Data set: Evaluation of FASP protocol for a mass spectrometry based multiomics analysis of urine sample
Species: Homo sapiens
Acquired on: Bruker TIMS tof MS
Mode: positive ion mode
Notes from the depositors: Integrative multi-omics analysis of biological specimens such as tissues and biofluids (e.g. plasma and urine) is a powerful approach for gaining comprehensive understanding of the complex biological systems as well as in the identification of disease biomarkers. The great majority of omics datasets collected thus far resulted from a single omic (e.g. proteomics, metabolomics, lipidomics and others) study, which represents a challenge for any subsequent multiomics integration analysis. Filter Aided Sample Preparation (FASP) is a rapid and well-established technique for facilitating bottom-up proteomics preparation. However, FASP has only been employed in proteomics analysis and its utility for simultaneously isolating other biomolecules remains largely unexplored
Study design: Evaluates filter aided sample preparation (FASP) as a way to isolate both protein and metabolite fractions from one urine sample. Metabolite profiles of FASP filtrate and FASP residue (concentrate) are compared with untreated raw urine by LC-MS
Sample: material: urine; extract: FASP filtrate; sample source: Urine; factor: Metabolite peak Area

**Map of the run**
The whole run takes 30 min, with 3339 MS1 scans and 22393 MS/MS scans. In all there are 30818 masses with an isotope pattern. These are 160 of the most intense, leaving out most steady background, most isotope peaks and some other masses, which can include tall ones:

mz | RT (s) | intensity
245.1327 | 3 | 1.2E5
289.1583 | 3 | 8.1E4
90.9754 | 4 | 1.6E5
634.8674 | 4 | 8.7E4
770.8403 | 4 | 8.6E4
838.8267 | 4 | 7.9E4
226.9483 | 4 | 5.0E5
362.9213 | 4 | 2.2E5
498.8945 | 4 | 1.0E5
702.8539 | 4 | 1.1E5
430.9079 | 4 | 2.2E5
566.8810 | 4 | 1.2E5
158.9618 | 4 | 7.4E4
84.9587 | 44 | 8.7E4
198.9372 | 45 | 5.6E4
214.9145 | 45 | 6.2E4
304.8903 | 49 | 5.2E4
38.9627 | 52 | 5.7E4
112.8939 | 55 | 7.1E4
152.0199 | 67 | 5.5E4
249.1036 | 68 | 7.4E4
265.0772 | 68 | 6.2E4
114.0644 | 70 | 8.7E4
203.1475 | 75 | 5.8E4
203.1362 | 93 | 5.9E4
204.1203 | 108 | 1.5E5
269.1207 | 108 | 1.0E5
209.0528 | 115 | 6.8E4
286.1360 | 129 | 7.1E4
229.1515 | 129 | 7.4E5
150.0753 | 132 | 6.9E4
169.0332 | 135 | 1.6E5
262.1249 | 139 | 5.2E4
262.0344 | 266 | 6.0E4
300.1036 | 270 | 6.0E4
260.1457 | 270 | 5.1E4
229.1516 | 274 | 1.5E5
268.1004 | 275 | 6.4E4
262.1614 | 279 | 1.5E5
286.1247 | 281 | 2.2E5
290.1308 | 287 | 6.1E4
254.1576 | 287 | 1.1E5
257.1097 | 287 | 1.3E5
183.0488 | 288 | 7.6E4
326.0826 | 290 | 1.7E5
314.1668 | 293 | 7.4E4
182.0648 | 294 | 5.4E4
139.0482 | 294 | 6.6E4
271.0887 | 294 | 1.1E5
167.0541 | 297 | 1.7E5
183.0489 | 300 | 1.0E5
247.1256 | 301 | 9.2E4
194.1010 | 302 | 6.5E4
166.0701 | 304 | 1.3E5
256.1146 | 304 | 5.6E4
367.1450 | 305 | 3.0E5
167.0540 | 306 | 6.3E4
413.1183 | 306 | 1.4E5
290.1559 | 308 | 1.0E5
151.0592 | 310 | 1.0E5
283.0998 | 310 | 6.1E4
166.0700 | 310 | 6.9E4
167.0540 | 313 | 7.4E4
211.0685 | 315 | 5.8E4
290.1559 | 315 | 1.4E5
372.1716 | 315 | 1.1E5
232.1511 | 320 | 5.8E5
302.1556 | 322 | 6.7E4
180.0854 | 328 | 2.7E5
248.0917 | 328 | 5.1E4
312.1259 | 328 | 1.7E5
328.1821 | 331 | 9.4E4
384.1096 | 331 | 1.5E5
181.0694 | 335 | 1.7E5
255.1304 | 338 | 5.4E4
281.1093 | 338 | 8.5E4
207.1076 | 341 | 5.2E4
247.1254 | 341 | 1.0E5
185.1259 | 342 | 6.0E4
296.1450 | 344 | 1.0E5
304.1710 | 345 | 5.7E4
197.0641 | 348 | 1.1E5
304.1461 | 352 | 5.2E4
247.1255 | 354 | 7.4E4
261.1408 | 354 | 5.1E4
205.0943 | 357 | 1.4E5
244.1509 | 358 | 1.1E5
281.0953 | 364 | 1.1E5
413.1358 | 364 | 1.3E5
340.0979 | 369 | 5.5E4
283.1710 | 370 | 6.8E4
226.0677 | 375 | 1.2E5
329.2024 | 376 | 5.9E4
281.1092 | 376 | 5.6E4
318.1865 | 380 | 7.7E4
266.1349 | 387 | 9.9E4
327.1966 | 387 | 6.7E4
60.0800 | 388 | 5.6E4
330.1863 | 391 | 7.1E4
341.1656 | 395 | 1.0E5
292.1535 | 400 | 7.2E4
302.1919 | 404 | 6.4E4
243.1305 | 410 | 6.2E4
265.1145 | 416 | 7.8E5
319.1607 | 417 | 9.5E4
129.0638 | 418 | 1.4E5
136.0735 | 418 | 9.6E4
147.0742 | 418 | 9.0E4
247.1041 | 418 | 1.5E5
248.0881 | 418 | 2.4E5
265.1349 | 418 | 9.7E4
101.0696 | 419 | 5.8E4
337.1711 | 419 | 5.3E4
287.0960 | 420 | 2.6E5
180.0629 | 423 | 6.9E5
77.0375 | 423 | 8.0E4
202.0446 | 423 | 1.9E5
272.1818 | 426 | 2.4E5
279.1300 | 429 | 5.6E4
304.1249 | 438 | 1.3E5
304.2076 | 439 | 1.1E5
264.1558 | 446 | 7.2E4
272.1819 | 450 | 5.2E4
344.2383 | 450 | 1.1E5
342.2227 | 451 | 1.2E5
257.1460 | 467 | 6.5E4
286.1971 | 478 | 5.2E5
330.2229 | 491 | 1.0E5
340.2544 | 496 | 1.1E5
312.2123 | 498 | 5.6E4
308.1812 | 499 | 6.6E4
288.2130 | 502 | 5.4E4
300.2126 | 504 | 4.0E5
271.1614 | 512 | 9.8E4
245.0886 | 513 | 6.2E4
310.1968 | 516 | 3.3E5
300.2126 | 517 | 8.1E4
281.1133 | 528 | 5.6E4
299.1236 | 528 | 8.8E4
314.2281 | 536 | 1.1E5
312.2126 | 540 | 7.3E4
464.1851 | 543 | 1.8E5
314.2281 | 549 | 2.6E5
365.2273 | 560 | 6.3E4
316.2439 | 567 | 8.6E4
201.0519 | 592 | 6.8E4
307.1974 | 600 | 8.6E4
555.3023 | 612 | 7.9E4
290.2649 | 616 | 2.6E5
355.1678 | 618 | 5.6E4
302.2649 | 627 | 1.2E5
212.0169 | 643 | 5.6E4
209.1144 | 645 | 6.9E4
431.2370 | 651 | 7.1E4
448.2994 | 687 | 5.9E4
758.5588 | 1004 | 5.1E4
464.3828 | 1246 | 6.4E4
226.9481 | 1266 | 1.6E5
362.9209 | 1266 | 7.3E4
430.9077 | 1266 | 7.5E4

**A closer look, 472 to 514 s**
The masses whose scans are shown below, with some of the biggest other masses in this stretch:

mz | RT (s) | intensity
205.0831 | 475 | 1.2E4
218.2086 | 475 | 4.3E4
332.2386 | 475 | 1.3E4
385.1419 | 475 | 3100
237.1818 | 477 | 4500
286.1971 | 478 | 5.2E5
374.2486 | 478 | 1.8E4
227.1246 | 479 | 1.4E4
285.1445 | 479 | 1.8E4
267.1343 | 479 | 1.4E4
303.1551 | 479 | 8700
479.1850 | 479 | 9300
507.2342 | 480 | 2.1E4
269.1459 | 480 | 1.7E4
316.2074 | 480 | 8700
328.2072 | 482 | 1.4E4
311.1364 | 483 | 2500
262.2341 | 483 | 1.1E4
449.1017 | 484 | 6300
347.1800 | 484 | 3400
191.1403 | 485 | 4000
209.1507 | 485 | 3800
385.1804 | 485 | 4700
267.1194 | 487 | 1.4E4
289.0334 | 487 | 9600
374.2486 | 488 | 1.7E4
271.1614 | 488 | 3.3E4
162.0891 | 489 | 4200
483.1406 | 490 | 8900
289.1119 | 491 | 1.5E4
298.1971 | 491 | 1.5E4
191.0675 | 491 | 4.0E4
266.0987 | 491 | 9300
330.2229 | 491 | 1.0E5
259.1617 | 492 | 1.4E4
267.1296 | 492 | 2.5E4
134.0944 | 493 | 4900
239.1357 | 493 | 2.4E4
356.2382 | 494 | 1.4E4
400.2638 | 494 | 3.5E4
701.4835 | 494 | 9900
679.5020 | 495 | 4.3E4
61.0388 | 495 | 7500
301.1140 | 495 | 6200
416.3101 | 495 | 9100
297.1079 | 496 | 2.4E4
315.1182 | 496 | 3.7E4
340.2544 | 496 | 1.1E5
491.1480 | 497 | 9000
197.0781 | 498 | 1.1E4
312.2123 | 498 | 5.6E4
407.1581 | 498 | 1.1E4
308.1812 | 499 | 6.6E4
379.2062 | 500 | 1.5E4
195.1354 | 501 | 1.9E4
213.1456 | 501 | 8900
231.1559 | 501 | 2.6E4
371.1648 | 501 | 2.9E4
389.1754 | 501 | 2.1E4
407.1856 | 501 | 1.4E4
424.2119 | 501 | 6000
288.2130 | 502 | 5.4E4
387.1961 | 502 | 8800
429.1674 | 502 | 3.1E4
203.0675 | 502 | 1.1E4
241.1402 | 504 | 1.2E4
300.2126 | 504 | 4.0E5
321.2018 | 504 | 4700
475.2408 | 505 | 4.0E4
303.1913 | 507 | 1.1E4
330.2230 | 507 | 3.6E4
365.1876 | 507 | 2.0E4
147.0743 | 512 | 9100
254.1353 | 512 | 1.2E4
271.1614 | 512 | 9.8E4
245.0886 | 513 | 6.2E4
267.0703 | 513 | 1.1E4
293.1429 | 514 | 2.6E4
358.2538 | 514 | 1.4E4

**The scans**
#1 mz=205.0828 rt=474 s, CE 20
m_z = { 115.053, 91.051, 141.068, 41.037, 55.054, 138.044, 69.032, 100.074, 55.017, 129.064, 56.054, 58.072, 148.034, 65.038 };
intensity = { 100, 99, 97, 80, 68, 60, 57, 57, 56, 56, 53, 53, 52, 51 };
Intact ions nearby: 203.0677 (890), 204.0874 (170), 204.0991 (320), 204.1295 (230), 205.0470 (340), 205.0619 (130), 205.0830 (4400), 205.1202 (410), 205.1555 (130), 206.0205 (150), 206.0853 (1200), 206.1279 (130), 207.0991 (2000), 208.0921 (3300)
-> Ion formula probably C12H13O3+. This scan alone may not settle the call. (p = 0.77).
Peak assignments: 141.068 C11H9+ (loss of CH2O2 + H2O); 115.053 C9H7+ (loss of C3H6O3); 69.032 C4H5O+; 65.038 C5H5+; 55.054 C4H7+; 55.017 C3H3O+; 41.037 C3H5+

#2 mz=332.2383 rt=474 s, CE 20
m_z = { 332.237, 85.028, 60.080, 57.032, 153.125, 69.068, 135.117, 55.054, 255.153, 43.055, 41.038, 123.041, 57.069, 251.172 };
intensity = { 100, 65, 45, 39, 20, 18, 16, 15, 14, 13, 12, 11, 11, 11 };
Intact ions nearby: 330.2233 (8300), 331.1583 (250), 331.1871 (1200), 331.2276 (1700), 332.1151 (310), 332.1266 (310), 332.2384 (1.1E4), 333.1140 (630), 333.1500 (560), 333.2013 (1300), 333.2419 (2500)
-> Ion C17H34NO5+, likely [M+H]+ of C17H33NO5; structure open. This scan alone may not settle the call. (p = 0.79).
Peak assignments: 153.125 C10H17O+; 135.117 C10H15+; 85.028 C4H5O2+; 69.068 C5H9+; 60.080 C3H10N+; 57.069 C4H9+; 57.032 C3H5O+; 55.054 C4H7+; 43.055 C3H7+; 41.038 C3H5+

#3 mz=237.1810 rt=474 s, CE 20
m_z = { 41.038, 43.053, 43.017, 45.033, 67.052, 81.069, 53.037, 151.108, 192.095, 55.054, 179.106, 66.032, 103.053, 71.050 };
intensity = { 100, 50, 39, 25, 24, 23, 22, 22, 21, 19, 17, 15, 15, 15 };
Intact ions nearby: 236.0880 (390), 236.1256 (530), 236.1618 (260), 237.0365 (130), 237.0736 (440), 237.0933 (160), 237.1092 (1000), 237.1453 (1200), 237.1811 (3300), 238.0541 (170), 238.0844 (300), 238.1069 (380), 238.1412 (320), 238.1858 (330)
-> The ion is C15H25O2+. This scan alone may not settle the call. (p = 0.97) The spectrum may be mixed.
Peak assignments: 179.106 C11H15O2+ (loss of C4H10); 103.053 C8H7+; 81.069 C6H9+; 71.050 C4H7O+; 67.052 C5H7+; 55.054 C4H7+; 53.037 C4H5+; 45.033 C2H5O+; 43.053 C3H7+; 43.017 C2H3O+; 41.038 C3H5+

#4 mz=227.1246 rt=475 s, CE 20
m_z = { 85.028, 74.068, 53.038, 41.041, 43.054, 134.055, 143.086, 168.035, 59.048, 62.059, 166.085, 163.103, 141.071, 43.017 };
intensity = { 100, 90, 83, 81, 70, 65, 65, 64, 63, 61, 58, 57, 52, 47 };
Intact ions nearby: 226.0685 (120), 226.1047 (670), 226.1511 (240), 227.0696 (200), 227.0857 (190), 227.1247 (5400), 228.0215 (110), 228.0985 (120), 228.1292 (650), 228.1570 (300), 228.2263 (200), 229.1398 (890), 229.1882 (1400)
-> Ion formula probably C12H19O4+. May be an in-source fragment. Some main peaks are unassigned, so the spectrum may be mixed.

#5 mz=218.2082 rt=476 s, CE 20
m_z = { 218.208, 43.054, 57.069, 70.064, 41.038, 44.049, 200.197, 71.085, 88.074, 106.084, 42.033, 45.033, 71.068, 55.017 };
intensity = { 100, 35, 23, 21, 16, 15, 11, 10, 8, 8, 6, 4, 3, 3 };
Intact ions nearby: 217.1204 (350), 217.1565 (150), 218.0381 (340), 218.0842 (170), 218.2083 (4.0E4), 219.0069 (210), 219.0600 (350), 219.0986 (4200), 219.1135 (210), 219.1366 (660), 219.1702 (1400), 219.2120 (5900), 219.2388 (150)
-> Ion C12H28NO2+, likely [M+H]+ of C12H27NO2; structure open. (p = 0.90).
Peak assignments: 218.208 C12H28NO2+ precursor; 106.084 C4H12NO2+; 88.074 C4H10NO+; 71.085 C5H11+; 70.064 C4H8N+; 57.069 C4H9+; 55.017 C3H3O+; 45.033 C2H5O+; 44.049 C2H6N+; 43.054 C3H7+; 42.033 C2H4N+; 41.038 C3H5+

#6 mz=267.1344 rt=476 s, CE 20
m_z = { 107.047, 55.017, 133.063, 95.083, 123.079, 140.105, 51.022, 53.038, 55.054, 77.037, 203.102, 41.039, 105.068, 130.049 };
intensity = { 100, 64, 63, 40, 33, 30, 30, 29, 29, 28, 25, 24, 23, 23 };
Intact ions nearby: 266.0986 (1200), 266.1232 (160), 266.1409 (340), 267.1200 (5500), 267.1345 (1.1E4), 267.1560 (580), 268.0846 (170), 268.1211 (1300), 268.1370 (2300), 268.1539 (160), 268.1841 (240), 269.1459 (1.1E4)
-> Small ions: 55.054 C4H7+, 55.017 C3H3O+, 41.039 C3H5+. Ranked ion formulas (unconfirmed): C13H19N2O4+ 0.10.

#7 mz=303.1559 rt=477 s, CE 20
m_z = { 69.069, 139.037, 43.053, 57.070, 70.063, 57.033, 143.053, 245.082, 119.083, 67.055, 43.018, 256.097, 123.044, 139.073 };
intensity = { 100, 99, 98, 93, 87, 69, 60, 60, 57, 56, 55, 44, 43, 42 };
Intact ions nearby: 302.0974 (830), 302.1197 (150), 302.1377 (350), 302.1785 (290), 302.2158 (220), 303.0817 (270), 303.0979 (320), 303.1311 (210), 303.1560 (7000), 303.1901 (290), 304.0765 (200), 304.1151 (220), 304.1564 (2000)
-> Small ions: 70.063 C4H8N+, 69.069 C5H9+, 67.055 C5H7+, 57.070 C4H9+, 57.033 C3H5O+, 43.053 C3H7+, 43.018 C2H3O+.

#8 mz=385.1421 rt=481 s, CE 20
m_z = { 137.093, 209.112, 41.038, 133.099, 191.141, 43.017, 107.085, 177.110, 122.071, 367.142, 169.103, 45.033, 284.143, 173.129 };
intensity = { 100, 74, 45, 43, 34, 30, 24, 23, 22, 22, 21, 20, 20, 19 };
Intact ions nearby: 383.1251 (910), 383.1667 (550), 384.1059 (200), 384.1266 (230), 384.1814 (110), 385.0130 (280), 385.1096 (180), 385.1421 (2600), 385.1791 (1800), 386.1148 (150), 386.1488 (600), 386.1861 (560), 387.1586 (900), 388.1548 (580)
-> Neutral losses: C6H8O6 to 209.112. Small ions: 45.033 C2H5O+, 43.017 C2H3O+, 41.038 C3H5+. Ranked ion formulas (unconfirmed): C13H25N2O11+ 0.18. The spectrum may be mixed.

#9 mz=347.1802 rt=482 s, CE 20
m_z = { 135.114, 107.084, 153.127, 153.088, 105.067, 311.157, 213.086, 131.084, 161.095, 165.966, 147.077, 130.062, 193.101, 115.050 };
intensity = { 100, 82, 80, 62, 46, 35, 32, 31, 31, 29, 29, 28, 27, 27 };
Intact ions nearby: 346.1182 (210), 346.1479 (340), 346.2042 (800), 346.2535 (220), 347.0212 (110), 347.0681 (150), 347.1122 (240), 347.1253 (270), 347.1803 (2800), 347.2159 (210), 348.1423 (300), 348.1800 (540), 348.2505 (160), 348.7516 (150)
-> Ion formula probably C20H27O5+. This scan alone may not settle the call. Some main peaks are unassigned, so the spectrum may be mixed.

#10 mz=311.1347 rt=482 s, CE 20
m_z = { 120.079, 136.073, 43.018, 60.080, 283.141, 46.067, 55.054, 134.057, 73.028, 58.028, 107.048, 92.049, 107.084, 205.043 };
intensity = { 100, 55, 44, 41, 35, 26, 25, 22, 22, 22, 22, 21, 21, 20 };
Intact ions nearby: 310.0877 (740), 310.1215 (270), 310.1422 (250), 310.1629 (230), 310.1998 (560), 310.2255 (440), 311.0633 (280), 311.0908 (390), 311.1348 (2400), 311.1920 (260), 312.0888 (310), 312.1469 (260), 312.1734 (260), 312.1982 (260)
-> Neutral losses: CO to 283.141. Small ions: 73.028 C3H5O2+, 60.080 C3H10N+, 58.028 C2H4NO+, 55.054 C4H7+, 46.067 C2H8N+, 43.018 C2H3O+.

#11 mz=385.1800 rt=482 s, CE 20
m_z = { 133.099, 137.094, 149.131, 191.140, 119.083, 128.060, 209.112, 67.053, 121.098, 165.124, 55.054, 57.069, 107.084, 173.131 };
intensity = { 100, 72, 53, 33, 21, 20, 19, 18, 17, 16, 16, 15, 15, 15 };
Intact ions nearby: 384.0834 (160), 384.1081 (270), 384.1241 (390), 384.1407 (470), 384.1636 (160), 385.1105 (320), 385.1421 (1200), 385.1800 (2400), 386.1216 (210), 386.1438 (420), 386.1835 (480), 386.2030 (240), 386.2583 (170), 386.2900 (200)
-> Ion formula probably C19H29O8+. This scan alone may not settle the call. (p = 0.86).
Peak assignments: 191.140 C13H19O+; 173.131 C13H17+; 149.131 C11H17+; 137.094 C9H13O+; 133.099 C10H13+; 119.083 C9H11+; 107.084 C8H11+; 67.053 C5H7+; 57.069 C4H9+; 55.054 C4H7+

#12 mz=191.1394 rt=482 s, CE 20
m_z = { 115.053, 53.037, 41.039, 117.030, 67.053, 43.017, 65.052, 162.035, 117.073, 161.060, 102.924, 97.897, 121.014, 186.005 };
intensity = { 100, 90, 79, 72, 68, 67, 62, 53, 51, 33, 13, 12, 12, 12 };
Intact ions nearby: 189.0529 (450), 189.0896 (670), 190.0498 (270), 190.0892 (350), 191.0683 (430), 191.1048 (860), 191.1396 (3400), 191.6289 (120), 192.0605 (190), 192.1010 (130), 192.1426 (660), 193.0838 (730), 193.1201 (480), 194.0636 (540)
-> Ion formula probably C13H19O+. May be an in-source fragment. Some main peaks are unassigned, so the spectrum may be mixed.

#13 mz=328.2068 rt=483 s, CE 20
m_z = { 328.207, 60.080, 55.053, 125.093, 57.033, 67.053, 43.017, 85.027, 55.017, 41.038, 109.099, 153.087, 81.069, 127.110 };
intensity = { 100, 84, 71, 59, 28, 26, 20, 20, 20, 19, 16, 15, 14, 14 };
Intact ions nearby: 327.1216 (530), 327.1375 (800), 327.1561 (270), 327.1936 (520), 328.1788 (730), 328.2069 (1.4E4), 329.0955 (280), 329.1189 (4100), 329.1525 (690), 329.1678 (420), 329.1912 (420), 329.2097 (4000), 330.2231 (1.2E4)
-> The ion is C17H30NO5+. This scan alone may not settle the call. (p = 0.97).
Peak assignments: 328.207 C17H30NO5+ precursor; 127.110 C8H15O+; 109.099 C8H13+; 85.027 C4H5O2+; 81.069 C6H9+; 67.053 C5H7+; 60.080 C3H10N+; 57.033 C3H5O+; 55.053 C4H7+; 55.017 C3H3O+; 43.017 C2H3O+; 41.038 C3H5+

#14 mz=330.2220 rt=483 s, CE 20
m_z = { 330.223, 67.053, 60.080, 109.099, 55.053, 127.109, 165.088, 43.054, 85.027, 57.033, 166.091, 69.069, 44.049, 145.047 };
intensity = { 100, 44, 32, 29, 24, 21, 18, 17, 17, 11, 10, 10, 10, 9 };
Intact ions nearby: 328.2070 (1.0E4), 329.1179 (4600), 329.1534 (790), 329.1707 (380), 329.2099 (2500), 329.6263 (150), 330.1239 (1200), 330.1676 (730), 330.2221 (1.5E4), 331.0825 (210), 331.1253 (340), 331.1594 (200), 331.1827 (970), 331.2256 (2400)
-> Ion formula probably C17H32NO5+. This scan alone may not settle the call. (p = 0.87).
Peak assignments: 330.223 C17H32NO5+ precursor; 109.099 C8H13+; 85.027 C4H5O2+; 69.069 C5H9+; 67.053 C5H7+; 60.080 C3H10N+; 57.033 C3H5O+; 55.053 C4H7+; 44.049 C2H6N+; 43.054 C3H7+

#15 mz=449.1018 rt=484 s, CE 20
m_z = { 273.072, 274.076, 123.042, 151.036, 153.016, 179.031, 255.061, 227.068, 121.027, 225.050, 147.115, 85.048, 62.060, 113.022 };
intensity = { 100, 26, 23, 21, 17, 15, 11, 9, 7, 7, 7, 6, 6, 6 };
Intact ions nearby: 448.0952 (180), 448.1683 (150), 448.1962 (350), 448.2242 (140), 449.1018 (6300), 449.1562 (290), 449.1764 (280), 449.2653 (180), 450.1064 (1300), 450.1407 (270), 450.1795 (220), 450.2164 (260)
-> The ion is C21H21O11+. This scan alone may not settle the call. (p = 0.92).
Peak assignments: 273.072 C15H13O5+; 255.061 C15H11O4+; 227.068 C14H11O3+; 179.031 C9H7O4+; 153.016 C7H5O4+; 151.036 C8H7O3+; 147.115 C11H15+; 123.042 C7H7O2+; 121.027 C7H5O2+; 113.022 C5H5O3+

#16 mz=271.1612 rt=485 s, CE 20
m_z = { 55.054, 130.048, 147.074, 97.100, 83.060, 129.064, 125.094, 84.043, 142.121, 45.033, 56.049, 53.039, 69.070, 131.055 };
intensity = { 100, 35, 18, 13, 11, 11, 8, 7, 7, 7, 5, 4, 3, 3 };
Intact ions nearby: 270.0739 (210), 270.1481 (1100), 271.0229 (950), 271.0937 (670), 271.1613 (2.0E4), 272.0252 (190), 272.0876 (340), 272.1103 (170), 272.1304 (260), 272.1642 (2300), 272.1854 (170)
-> A weak lead: FA 8:1 amide of glutamine, C13H22N2O4, [M+H]+. (p = 0.53).
Peak assignments: 147.074 C5H11N2O3+; 142.121 C8H16NO+; 130.048 C5H8NO3+; 129.064 C5H9N2O2+; 125.094 C8H13O+; 97.100 C7H13+; 84.043 C4H6NO+; 83.060 C4H7N2+; 56.049 C3H6N+; 55.054 C4H7+; 53.039 C4H5+; 45.033 C2H5O+

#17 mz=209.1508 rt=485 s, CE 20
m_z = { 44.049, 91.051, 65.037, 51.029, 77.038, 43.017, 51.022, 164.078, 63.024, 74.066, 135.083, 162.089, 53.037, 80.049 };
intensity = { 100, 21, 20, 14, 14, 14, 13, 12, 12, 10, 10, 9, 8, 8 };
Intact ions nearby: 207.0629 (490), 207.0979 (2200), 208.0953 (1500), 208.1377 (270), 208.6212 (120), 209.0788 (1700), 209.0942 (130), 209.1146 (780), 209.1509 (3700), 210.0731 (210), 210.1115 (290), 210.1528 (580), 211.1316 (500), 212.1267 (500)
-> Small ions: 44.049 C2H6N+, 43.017 C2H3O+.

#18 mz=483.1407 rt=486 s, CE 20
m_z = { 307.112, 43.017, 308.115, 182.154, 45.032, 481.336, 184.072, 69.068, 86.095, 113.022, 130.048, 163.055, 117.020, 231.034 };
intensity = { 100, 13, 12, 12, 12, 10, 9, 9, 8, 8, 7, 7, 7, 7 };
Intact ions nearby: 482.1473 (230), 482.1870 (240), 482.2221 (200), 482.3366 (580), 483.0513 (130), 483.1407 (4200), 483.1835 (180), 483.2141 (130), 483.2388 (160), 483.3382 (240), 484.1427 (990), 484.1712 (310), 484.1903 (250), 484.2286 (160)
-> Neutral losses: C6H8O6 to 307.112. Small ions: 86.095 C5H12N+, 69.068 C5H9+, 45.032 C2H5O+, 43.017 C2H3O+.

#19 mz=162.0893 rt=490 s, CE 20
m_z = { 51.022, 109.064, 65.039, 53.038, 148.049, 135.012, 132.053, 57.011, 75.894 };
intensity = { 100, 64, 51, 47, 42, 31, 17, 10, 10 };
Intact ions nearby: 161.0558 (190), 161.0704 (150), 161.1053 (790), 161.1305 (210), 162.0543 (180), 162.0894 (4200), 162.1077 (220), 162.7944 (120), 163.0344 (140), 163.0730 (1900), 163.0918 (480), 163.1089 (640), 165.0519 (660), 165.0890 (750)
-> Ranked ion formulas (unconfirmed): C10H12NO+ 0.74. The first would be C10H11NO as [M+H]+. Assuming C10H12NO+: peaks explained: 109.064 C7H9O+, 65.039 C5H5+, 53.038 C4H5+, 51.022 C4H3+.

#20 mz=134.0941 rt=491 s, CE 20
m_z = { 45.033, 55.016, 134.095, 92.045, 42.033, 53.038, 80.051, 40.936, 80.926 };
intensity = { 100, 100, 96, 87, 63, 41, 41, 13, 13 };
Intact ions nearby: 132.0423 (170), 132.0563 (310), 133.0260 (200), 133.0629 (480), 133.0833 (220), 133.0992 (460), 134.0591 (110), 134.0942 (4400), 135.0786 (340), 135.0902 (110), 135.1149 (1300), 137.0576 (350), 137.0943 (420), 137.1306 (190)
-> The ion is C9H12N+. This scan alone may not settle the call. Some main peaks are unassigned, so the spectrum may be mixed.

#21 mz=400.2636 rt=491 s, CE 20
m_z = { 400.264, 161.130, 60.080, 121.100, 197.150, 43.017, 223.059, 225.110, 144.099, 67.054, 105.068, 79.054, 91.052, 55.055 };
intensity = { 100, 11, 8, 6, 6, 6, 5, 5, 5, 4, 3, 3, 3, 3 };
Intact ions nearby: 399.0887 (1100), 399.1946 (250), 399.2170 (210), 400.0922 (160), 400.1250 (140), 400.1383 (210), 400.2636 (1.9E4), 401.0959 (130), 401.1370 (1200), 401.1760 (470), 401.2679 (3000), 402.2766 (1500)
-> Ion formula probably C21H38NO6+. This scan alone may not settle the call. (p = 0.71).
Peak assignments: 400.264 C21H38NO6+ precursor; 225.110 C12H17O4+; 197.150 C12H21O2+; 161.130 C12H17+; 121.100 C9H13+; 105.068 C8H9+; 79.054 C6H7+; 67.054 C5H7+; 60.080 C3H10N+; 55.055 C4H7+; 43.017 C2H3O+

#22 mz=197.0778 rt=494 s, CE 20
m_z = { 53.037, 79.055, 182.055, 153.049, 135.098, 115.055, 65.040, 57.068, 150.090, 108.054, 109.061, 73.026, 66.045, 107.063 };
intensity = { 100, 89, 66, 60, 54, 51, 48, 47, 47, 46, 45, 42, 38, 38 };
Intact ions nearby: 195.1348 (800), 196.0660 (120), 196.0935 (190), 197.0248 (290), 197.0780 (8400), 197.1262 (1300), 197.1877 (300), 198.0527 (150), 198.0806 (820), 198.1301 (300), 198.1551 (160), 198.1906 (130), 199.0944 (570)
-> The ion is C10H13O4+. This scan alone may not settle the call. (p = 0.97).
Possible structures for C10H12O4 [M+H]+ (probability): 2,4,5-Trimethoxybenzaldehyde, COc1cc(OC)c(OC)cc1C=O (0.07); p-Benzoquinone, 2,5-dimethoxy-3,6-dimethyl-, COC1=C(C)C(=O)C(OC)=C(C)C1=O (0.05); 4,5-dimethoxy-3,6-dimethylcyclohexa-3,5-diene-1,2-dione, COC1=C(C)C(=O)C(=O)C(C)=C1OC (0.04); Aurantiogliocladin, COC1=C(OC)C(=O)C(C)=C(C)C1=O (0.03); not listed (0.81)
Peak assignments: 115.055 C9H7+; 79.055 C6H7+; 65.040 C5H5+; 57.068 C4H9+; 53.037 C4H5+

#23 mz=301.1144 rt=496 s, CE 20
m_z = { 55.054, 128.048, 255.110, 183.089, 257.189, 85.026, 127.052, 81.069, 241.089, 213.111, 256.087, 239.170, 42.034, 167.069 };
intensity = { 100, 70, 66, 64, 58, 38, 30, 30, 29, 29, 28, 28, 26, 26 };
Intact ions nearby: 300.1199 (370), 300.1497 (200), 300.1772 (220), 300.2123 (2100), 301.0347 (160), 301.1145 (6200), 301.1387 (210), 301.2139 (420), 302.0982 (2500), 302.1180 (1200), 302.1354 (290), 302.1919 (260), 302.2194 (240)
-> Neutral losses: CH2O2 to 255.110. Small ions: 55.054 C4H7+, 42.034 C2H4N+. Ranked ion formulas (unconfirmed): C16H17N2O4+ 0.42.

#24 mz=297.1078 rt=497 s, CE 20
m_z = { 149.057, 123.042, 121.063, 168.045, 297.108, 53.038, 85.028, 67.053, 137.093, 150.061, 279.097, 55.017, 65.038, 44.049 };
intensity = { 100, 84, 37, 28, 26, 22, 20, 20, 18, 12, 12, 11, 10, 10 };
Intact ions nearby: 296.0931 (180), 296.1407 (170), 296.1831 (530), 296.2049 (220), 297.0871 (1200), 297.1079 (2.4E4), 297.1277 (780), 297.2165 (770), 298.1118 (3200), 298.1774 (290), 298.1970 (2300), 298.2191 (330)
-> Ion formula probably C18H17O4+. This scan alone may not settle the call. (p = 0.78).
Peak assignments: 297.108 C18H17O4+ precursor; 279.097 C18H15O3+ (loss of H2O); 149.057 C9H9O2+; 123.042 C7H7O2+; 121.063 C8H9O+; 85.028 C4H5O2+; 67.053 C5H7+; 65.038 C5H5+; 55.017 C3H3O+; 53.038 C4H5+

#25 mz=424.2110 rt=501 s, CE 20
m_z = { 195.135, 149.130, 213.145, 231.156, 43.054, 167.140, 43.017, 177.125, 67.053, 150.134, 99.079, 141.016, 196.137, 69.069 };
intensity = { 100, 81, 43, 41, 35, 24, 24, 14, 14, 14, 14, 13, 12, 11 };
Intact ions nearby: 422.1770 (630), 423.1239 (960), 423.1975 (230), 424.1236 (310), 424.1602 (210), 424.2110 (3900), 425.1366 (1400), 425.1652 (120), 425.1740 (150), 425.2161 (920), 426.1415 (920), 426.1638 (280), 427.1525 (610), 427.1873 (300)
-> Ion C18H34NO10+, likely [M+NH4]+ of C18H30O10; structure open. This scan alone may not settle the call. (p = 0.85).
Peak assignments: 231.156 C12H23O4+; 195.135 C12H19O2+; 177.125 C12H17O+; 167.140 C11H19O+; 99.079 C6H11O+; 69.069 C5H9+; 67.053 C5H7+; 43.054 C3H7+; 43.017 C2H3O+

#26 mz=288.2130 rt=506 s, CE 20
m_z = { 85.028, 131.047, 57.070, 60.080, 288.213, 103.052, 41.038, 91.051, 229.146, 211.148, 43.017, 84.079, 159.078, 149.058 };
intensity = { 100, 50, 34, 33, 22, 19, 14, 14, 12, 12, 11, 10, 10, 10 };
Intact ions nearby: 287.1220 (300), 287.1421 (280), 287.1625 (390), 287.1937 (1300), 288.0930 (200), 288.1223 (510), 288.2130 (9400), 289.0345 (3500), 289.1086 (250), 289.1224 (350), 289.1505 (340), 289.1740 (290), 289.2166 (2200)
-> Ion formula probably C15H30NO4+. (p = 0.77).
Peak assignments: 288.213 C15H30NO4+ precursor; 149.058 C9H9O2+; 131.047 C9H7O+; 103.052 C8H7+; 85.028 C4H5O2+; 84.079 C5H10N+; 60.080 C3H10N+; 57.070 C4H9+; 43.017 C2H3O+; 41.038 C3H5+

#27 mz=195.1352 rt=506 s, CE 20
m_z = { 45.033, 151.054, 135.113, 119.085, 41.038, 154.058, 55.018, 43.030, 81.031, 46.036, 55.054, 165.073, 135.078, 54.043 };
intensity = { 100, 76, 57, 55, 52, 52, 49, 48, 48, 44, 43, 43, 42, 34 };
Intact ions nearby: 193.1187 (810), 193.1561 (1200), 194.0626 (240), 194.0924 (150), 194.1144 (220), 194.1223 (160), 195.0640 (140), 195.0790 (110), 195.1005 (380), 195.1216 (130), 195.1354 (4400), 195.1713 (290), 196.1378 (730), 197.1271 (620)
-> The ion is C12H19O2+. This scan alone may not settle the call. Some main peaks are unassigned, so the spectrum may be mixed.

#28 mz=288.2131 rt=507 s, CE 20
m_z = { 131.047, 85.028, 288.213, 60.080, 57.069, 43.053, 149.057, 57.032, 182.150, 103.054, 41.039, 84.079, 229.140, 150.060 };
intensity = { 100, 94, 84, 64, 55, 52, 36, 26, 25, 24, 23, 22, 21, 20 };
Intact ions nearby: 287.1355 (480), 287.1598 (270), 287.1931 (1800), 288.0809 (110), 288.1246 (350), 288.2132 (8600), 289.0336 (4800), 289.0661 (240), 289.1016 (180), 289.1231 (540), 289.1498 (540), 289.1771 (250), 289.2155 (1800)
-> Ion formula probably C15H30NO4+. (p = 0.60).
Peak assignments: 288.213 C15H30NO4+ precursor; 229.140 C12H21O4+ (loss of C3H9N); 131.047 C9H7O+; 103.054 C8H7+; 85.028 C4H5O2+; 84.079 C5H10N+; 60.080 C3H10N+; 57.069 C4H9+; 57.032 C3H5O+; 43.053 C3H7+; 41.039 C3H5+

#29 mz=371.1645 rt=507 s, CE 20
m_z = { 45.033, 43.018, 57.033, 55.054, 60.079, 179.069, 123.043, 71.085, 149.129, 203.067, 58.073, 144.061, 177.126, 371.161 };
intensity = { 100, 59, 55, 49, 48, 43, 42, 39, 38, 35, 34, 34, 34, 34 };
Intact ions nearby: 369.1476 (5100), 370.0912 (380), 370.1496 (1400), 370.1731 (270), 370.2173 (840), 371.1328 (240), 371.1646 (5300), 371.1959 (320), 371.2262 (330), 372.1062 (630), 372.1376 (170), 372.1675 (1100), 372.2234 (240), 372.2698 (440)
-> Small ions: 71.085 C5H11+, 60.079 C3H10N+, 57.033 C3H5O+, 55.054 C4H7+, 45.033 C2H5O+, 43.018 C2H3O+.

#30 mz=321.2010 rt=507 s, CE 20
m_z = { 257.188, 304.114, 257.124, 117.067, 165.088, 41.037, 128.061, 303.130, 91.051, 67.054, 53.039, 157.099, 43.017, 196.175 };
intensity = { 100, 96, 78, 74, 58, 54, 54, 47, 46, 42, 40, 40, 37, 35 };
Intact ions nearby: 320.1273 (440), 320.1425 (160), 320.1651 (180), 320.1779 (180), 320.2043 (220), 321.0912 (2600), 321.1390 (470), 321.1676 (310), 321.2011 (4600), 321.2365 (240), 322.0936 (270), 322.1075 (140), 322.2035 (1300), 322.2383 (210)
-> Neutral losses: CH2O2 + H2O to 257.188. Small ions: 67.054 C5H7+, 53.039 C4H5+, 43.017 C2H3O+, 41.037 C3H5+.

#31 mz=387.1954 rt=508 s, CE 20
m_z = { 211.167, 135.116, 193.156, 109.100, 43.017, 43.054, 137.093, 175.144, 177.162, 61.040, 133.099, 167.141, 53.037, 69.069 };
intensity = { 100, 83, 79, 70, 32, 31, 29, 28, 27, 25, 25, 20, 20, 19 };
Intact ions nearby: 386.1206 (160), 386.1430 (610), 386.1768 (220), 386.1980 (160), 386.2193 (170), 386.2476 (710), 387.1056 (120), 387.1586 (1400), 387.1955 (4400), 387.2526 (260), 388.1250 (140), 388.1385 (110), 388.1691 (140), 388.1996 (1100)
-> Ion C19H31O8+, likely [M+H]+ of C19H30O8; structure open. This scan alone may not settle the call. (p = 0.86).
Peak assignments: 211.167 C13H23O2+; 193.156 C13H21O+; 177.162 C13H21+; 167.141 C11H19O+; 135.116 C10H15+; 109.100 C8H13+; 69.069 C5H9+; 53.037 C4H5+; 43.054 C3H7+; 43.017 C2H3O+

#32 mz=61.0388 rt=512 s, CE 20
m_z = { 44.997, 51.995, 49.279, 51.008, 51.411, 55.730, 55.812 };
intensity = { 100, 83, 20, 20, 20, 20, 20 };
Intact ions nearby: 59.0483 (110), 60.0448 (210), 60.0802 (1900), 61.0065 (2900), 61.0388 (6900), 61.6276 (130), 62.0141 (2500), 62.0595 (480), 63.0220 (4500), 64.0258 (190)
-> Ion formula probably CH5N2O+.

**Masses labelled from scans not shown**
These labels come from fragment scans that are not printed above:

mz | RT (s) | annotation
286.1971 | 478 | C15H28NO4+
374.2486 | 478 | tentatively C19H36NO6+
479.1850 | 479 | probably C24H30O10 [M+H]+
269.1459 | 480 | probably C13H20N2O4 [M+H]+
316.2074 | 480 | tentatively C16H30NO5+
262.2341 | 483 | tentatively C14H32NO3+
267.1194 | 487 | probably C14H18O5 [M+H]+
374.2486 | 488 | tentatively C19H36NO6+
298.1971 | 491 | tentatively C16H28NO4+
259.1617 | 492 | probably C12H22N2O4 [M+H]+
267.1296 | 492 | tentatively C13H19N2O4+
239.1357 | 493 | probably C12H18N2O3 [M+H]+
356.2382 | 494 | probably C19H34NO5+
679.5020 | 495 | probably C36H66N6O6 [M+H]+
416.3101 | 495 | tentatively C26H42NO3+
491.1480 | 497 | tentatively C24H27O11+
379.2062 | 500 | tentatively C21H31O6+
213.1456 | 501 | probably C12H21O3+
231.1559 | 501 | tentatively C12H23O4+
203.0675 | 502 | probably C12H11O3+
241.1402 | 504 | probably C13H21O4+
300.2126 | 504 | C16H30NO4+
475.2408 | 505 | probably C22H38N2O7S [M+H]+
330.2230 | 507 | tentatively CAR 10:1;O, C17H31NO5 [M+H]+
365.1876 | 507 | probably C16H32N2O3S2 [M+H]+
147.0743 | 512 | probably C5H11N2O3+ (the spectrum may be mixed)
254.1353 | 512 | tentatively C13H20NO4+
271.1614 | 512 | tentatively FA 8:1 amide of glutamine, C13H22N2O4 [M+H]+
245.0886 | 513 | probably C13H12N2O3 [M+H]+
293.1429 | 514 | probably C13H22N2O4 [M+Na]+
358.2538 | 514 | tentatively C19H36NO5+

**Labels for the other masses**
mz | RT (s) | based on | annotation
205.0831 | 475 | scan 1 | tentatively C12H13O3+
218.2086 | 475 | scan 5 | probably C12H27NO2 [M+H]+
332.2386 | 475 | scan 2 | probably C17H33NO5 [M+H]+
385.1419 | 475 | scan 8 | unlabelled
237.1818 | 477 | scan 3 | probably C15H25O2+ (the spectrum may be mixed)
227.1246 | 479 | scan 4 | tentatively C12H19O4+ (the spectrum may be mixed)
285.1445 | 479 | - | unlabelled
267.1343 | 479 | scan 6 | unlabelled
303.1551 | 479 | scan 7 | unlabelled
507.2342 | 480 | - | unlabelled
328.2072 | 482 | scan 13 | probably C17H30NO5+
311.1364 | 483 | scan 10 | unlabelled
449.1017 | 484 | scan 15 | probably C21H21O11+
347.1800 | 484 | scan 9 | tentatively C20H27O5+ (the spectrum may be mixed)
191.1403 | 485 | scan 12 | tentatively C13H19O+ (the spectrum may be mixed)
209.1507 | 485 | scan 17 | unlabelled
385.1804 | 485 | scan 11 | tentatively C19H29O8+
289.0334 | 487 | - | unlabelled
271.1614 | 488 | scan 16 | tentatively FA 8:1 amide of glutamine, C13H22N2O4 [M+H]+
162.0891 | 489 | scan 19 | unlabelled
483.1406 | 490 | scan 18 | unlabelled
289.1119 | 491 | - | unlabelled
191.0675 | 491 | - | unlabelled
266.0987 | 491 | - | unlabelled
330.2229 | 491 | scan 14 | tentatively C17H32NO5+
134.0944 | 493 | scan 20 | probably C9H12N+ (the spectrum may be mixed)
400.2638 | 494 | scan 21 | tentatively C21H38NO6+
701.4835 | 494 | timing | probably [M+Na]+ of the molecule that gives 679.5020 (C36H66N6O6)
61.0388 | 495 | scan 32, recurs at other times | tentatively CH5N2O+ (perhaps background, or a peak's tail)
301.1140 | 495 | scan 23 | unlabelled
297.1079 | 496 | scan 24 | tentatively C18H17O4+
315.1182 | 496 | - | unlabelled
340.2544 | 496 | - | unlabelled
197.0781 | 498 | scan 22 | probably C10H13O4+
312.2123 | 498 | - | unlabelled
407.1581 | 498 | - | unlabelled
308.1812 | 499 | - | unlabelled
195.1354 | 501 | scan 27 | probably C12H19O2+ (the spectrum may be mixed)
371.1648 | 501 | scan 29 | unlabelled
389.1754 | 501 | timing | probably [M+H-H2O]+ of the molecule that gives 424.2119 (C18H30O10)
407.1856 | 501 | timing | probably [M+H]+ of the molecule that gives 424.2119 (C18H30O10)
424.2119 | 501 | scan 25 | probably C18H30O10 [M+NH4]+
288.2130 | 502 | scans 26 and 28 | tentatively C15H30NO4+
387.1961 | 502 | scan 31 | probably C19H30O8 [M+H]+
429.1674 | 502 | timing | probably [M+Na]+ of the molecule that gives 424.2119 (C18H30O10)
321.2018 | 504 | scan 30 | unlabelled
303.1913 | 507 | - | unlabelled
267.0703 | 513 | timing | probably [M+Na]+ of the molecule that gives 245.0886 (C13H12N2O3)

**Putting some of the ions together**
- At 495 s, 2 masses probably come from one molecule, C36H66N6O6: 679.5020 [M+H]+ and 701.4835 [M+Na]+.
- At 501 s, 4 masses probably come from one molecule, C18H30O10: 424.2119 [M+NH4]+, 407.1856 [M+H]+, 429.1674 [M+Na]+ and 389.1754 [M+H-H2O]+.
- At 513 s, 2 masses probably come from one molecule, C13H12N2O3: 245.0886 [M+H]+ and 267.0703 [M+Na]+.